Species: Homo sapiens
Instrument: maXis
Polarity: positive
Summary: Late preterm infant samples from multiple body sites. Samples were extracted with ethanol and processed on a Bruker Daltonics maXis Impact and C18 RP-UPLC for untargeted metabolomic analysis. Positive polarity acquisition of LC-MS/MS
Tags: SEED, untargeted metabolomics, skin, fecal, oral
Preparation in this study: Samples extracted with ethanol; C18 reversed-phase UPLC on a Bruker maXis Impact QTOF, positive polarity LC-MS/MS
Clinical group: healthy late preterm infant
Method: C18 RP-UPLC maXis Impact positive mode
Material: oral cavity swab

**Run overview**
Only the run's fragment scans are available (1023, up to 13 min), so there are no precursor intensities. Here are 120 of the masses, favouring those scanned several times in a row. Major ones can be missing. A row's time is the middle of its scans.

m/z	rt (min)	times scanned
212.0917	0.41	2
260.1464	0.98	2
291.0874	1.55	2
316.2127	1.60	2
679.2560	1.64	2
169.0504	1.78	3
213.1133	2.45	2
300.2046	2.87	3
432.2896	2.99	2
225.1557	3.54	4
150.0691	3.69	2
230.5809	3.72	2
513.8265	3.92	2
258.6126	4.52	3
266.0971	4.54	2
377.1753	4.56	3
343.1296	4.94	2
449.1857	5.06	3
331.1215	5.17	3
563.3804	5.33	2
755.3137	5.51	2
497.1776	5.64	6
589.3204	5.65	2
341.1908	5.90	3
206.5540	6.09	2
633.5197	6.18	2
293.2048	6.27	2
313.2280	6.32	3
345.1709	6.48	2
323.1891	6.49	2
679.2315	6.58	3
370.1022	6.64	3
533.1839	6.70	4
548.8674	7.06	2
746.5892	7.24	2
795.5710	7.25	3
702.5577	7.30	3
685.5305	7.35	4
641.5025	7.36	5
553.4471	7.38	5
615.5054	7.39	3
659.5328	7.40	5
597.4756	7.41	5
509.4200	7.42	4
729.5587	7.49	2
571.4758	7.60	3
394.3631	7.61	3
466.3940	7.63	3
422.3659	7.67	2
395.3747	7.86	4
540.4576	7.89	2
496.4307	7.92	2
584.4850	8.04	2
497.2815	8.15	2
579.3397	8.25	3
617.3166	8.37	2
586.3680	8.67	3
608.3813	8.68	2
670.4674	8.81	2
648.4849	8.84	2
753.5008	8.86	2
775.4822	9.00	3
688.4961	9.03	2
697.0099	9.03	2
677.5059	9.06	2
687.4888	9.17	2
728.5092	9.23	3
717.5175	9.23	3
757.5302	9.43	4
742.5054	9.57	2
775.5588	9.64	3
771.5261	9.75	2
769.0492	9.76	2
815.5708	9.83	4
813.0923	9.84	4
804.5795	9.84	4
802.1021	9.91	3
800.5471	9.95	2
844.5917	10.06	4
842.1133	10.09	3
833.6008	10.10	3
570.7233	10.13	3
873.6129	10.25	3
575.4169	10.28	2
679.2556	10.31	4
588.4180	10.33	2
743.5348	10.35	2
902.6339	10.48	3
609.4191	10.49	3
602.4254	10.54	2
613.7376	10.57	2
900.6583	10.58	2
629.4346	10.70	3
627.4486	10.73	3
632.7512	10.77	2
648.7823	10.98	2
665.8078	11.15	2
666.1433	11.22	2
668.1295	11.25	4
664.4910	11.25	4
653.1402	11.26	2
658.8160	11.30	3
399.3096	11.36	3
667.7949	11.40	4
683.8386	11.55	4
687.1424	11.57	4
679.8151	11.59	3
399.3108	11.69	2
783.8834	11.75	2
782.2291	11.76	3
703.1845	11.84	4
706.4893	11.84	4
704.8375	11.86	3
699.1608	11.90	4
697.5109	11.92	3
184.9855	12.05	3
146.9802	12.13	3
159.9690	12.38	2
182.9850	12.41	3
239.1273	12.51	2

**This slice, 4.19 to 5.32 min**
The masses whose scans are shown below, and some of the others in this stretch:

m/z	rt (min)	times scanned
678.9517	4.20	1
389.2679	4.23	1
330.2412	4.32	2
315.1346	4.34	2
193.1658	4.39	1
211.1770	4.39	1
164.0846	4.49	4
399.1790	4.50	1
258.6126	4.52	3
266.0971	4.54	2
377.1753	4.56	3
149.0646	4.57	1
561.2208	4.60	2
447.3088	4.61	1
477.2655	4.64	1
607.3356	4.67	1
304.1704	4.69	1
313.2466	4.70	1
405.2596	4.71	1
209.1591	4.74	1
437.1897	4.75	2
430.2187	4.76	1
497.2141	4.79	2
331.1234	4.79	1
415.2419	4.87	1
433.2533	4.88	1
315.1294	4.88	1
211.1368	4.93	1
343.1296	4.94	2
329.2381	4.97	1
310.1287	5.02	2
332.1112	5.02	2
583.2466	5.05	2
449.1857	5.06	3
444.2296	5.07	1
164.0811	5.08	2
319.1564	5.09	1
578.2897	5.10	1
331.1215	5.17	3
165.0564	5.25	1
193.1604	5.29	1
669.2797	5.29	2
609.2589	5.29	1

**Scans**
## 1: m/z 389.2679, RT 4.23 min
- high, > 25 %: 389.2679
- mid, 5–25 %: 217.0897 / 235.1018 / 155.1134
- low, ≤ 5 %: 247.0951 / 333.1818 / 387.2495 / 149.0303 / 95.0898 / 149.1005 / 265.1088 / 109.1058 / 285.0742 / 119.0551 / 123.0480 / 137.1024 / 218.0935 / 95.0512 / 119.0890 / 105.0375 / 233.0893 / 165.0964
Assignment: Ion formula C24H37O4+; adduct and structure open. This scan alone may not settle the call.

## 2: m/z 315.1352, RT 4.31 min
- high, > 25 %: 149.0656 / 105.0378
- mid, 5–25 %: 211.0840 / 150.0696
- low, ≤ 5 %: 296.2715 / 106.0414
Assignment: Best ion formula, uncertain: C17H19N2O4+. This scan alone may not settle the call. Much of the strong signal is not assigned to this ion.

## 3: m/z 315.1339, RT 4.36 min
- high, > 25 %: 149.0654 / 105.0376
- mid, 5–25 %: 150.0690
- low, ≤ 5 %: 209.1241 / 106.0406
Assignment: Best ion formula, uncertain: C17H19N2O4+. This scan alone may not settle the call. Much of the strong signal is not assigned to this ion.

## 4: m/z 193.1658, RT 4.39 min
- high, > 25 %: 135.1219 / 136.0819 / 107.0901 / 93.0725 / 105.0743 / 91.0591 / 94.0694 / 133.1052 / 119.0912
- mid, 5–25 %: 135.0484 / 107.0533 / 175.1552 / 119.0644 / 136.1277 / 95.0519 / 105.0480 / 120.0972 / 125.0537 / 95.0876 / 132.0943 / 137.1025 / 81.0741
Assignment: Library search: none. No formula scored well. Precursor loses H2O to 175.1552.

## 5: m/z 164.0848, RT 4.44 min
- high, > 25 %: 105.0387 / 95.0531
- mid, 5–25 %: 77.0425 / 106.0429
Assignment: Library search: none. Candidate ion formulas, none certain: C5H14N3OS+ 0.39.

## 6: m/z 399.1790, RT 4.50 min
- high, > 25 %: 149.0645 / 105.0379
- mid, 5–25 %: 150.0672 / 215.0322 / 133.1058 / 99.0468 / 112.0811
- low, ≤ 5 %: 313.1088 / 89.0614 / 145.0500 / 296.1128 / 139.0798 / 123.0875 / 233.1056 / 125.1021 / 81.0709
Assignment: Best ion formula, uncertain: C23H27O6+. This scan alone may not settle the call. Much of the strong signal is not assigned to this ion.

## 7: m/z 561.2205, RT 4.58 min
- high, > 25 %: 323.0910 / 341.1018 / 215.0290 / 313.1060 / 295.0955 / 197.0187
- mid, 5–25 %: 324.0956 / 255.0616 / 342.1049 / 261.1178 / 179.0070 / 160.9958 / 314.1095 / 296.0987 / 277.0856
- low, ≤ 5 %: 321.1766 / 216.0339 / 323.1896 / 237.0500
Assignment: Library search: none. Candidate ion formulas, none certain: C31H33N2O8+ 0.09.

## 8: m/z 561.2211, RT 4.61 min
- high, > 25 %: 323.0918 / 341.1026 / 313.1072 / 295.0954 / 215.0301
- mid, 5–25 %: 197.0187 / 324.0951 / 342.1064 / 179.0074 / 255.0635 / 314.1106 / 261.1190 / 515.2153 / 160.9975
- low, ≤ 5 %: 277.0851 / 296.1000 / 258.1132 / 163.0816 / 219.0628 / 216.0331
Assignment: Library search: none. Candidate ion formulas, none certain: C31H33N2O8+ 0.15.

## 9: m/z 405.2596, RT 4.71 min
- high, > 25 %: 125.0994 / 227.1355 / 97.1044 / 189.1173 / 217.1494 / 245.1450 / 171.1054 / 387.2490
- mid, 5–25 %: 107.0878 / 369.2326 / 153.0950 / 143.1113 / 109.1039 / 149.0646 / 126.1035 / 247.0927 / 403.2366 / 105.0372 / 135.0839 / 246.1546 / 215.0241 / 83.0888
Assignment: Best ion formula, uncertain: C24H37O5+. This scan alone may not settle the call. Much of the strong signal is not assigned to this ion.

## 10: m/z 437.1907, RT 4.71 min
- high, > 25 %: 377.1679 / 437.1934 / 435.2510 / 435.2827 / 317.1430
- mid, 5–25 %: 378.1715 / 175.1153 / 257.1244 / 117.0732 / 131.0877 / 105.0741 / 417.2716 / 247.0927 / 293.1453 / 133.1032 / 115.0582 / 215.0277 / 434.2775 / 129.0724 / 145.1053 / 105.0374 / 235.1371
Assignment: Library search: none. No formula scored well. Precursor loses C2H4O2 to 377.1679, C6H12O6 to 257.1244.

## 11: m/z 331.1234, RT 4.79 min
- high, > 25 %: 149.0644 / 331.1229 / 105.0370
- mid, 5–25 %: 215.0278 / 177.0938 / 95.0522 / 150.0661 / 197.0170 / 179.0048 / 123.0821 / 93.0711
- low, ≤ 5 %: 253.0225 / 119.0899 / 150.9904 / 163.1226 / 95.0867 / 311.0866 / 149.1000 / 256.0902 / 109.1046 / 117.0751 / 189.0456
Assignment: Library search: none. Candidate ion formulas, none certain: C16H19N4O2S+ 0.30. By mass alone: 93.0711 C7H9+.

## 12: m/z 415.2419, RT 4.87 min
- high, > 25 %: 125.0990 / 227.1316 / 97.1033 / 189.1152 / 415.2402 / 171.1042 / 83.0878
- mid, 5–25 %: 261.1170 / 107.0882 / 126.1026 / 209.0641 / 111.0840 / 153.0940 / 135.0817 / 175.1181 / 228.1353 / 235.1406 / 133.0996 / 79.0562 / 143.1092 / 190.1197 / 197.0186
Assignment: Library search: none. No formula scored well. By mass alone: 79.0562 C6H7+.

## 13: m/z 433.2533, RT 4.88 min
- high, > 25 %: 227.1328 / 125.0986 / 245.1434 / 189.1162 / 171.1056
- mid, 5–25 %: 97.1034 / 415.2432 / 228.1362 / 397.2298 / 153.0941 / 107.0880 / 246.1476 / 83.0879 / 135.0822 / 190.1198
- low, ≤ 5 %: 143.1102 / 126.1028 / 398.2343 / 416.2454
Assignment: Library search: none. No formula scored well. Precursor loses H2O to 415.2432, 2 H2O to 397.2298.

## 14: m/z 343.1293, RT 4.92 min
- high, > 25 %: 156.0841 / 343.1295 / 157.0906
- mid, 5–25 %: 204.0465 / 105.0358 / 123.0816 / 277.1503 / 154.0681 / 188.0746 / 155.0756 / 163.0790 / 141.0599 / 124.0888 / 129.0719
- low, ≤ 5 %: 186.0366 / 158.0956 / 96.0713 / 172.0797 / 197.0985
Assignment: Best ion formula, uncertain: C13H24N2NaO5S+. This spectrum alone may not be enough to confirm it.
Annotated peaks:
- 105.0358: C4H9OS+
- 123.0816: C8H11O+
- 156.0841: C8H14NS+
- 163.0790: C7H15O2S+
- 188.0746: C8H14NO2S+
- 204.0465: C11H10NOS+
- 277.1503: C13H22N2NaO3+
- 343.1295: precursor

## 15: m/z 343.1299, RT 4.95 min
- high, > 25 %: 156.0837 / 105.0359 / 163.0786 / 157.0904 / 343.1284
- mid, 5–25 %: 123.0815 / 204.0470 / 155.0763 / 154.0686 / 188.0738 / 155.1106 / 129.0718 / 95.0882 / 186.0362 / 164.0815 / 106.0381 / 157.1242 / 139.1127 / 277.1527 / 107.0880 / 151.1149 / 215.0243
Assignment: Best ion formula, uncertain: C13H24N2NaO5S+. This spectrum alone may not be enough to confirm it.
Annotated peaks:
- 105.0359: C4H9OS+
- 123.0815: C8H11O+
- 139.1127: C9H15O+
- 154.0686: C8H12NS+
- 157.1242: C9H17O2+
- 163.0786: C7H15O2S+
- 204.0470: C11H10NOS+
- 277.1527: C13H22N2NaO3+
- 343.1284: precursor

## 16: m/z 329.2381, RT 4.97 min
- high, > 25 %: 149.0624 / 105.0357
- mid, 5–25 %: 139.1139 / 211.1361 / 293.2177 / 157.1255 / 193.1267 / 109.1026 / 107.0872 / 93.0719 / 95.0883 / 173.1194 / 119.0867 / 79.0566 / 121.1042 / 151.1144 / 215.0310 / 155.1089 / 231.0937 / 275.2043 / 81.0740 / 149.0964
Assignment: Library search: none. No formula scored well. Precursor loses 2 H2O to 293.2177. By mass alone: 139.1139 C9H15O+, 109.1026 C8H13+, 107.0872 C8H11+, 93.0719 C7H9+.

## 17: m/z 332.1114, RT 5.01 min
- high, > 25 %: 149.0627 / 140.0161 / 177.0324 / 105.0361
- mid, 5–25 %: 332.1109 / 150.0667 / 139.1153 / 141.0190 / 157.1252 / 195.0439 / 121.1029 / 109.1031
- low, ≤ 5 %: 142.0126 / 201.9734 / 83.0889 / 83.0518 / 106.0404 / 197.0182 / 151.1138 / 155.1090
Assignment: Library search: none. No formula scored well. By mass alone: 121.1029 C9H13+, 109.1031 C8H13+.

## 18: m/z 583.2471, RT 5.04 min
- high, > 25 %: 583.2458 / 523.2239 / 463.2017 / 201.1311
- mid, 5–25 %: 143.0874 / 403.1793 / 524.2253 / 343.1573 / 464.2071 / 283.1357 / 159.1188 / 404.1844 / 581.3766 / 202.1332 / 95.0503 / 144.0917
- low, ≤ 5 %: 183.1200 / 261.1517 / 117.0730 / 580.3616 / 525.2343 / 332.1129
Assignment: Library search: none. No formula scored well. Precursor loses C2H4O2 to 523.2239, C6H12O6 to 403.1793.

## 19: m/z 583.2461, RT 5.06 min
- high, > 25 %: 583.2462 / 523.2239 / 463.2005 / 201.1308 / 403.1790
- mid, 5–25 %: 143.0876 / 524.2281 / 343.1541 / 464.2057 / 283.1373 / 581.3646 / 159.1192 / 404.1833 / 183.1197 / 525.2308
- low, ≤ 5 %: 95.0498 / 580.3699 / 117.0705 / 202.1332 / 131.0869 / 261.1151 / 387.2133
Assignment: Best ion formula, uncertain: C28H39O13+. This scan alone may not settle the call.
Annotated peaks:
- 95.0498: C6H7O+
- 117.0705: C9H9+
- 131.0869: C10H11+
- 143.0876: C11H11+
- 261.1151: C15H17O4+
- 283.1373: C11H23O8+
- 343.1541: C20H23O5+
- 387.2133: C23H31O5+
- 463.2005: C24H31O9+
- 523.2239: C26H35O11+
- 583.2462: precursor

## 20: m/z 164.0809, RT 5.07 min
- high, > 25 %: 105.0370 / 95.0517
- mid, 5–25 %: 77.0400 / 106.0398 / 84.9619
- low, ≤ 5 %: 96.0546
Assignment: Best ion formula, uncertain: C10H11O2+. What was isolated is the M+1 isotope of that ion.

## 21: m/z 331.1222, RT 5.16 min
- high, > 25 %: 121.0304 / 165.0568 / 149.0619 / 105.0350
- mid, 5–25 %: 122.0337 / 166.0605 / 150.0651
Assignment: Likely formula C18H18O6 ([M+H]+, ion C18H19O6+). Likely class: Benzene and substituted derivatives. This scan alone may not settle the call.
Possible structures for C18H18O6 [M+H]+ (probability):
- O=C(OCCOCCOC(=O)c1ccc(O)cc1)c1ccccc1 (in silico), p=0.14
- O=C(OCCOCCOC(=O)c1ccccc1O)c1ccccc1 (in silico), p=0.05
- something else, p=0.81
Annotated peaks:
- 105.0350: C7H5O+
- 121.0304: C7H5O2+
- 149.0619: C9H9O2+
- 165.0568: C9H9O3+

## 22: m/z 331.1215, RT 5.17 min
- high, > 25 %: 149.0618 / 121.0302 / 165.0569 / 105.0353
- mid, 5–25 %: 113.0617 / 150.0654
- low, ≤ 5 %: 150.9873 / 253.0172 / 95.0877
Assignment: Likely formula C18H18O6 ([M+H]+, ion C18H19O6+). Likely class: Benzene and substituted derivatives. This scan alone may not settle the call.
Possible structures for C18H18O6 [M+H]+ (probability):
- O=C(OCCOCCOC(=O)c1ccc(O)cc1)c1ccccc1 (in silico), p=0.14
- O=C(OCCOCCOC(=O)c1ccccc1O)c1ccccc1 (in silico), p=0.05
- something else, p=0.81
Annotated peaks:
- 105.0353: C7H5O+
- 113.0617: C6H9O2+
- 121.0302: C7H5O2+
- 149.0618: C9H9O2+
- 165.0569: C9H9O3+

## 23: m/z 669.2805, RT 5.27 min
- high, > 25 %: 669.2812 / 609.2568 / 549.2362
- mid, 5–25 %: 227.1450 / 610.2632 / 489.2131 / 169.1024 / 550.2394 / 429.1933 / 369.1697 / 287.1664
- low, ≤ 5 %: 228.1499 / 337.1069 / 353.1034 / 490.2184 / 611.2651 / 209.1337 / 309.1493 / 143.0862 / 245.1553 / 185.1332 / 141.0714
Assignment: Best ion formula, uncertain: C30H46NaO15+.
Annotated peaks:
- 141.0714: C11H9+
- 143.0862: C11H11+
- 169.1024: C13H13+
- 185.1332: C14H17+
- 209.1337: C16H17+
- 227.1450: C16H19O+
- 245.1553: C16H21O2+
- 287.1664: C18H23O3+
- 369.1697: C20H26NaO5+
- 489.2131: C24H34NaO9+
- 669.2812: precursor

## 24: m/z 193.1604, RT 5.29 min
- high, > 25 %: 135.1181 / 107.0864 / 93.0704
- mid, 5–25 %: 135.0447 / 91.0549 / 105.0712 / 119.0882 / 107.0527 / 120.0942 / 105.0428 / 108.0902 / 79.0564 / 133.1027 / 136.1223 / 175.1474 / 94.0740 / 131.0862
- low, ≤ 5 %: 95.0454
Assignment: Ion formula C13H21O+; adduct and structure open.
Annotated peaks:
- 91.0549: C7H7+
- 93.0704: C7H9+
- 105.0712: C8H9+
- 107.0864: C8H11+
- 131.0862: C10H11+
- 133.1027: C10H13+
- 135.1181: C10H15+
- 175.1474: C13H19+

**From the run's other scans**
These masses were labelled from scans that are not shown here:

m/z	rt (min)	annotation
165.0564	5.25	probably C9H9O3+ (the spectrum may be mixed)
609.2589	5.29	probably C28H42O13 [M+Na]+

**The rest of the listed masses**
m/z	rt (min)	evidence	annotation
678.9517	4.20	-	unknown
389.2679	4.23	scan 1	probably C24H37O4+
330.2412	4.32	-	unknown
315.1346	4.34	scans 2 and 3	tentatively C17H19N2O4+ (the spectrum may be mixed)
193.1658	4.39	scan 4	unknown
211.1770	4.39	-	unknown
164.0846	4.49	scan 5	unknown
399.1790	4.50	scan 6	tentatively C23H27O6+ (the spectrum may be mixed)
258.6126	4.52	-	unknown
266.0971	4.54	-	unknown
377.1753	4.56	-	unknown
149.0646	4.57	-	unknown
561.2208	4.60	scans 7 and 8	unknown
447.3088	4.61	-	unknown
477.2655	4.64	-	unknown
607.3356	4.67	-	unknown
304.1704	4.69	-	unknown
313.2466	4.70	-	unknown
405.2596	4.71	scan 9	tentatively C24H37O5+ (the spectrum may be mixed)
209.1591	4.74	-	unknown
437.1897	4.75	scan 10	unknown
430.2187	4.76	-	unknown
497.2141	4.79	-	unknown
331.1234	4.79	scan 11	unknown
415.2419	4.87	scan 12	unknown
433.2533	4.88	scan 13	unknown
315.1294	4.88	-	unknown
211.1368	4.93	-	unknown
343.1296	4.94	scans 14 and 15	tentatively C13H24N2NaO5S+
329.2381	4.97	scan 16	unknown
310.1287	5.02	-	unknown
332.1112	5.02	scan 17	unknown
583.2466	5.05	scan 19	tentatively C28H39O13+
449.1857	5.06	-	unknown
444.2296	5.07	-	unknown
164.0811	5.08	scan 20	perhaps an isotope peak of C10H11O2+
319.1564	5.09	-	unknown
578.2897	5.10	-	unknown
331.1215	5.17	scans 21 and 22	probably C18H18O6 [M+H]+
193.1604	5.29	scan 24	C13H21O+
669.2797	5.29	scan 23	tentatively C30H46NaO15+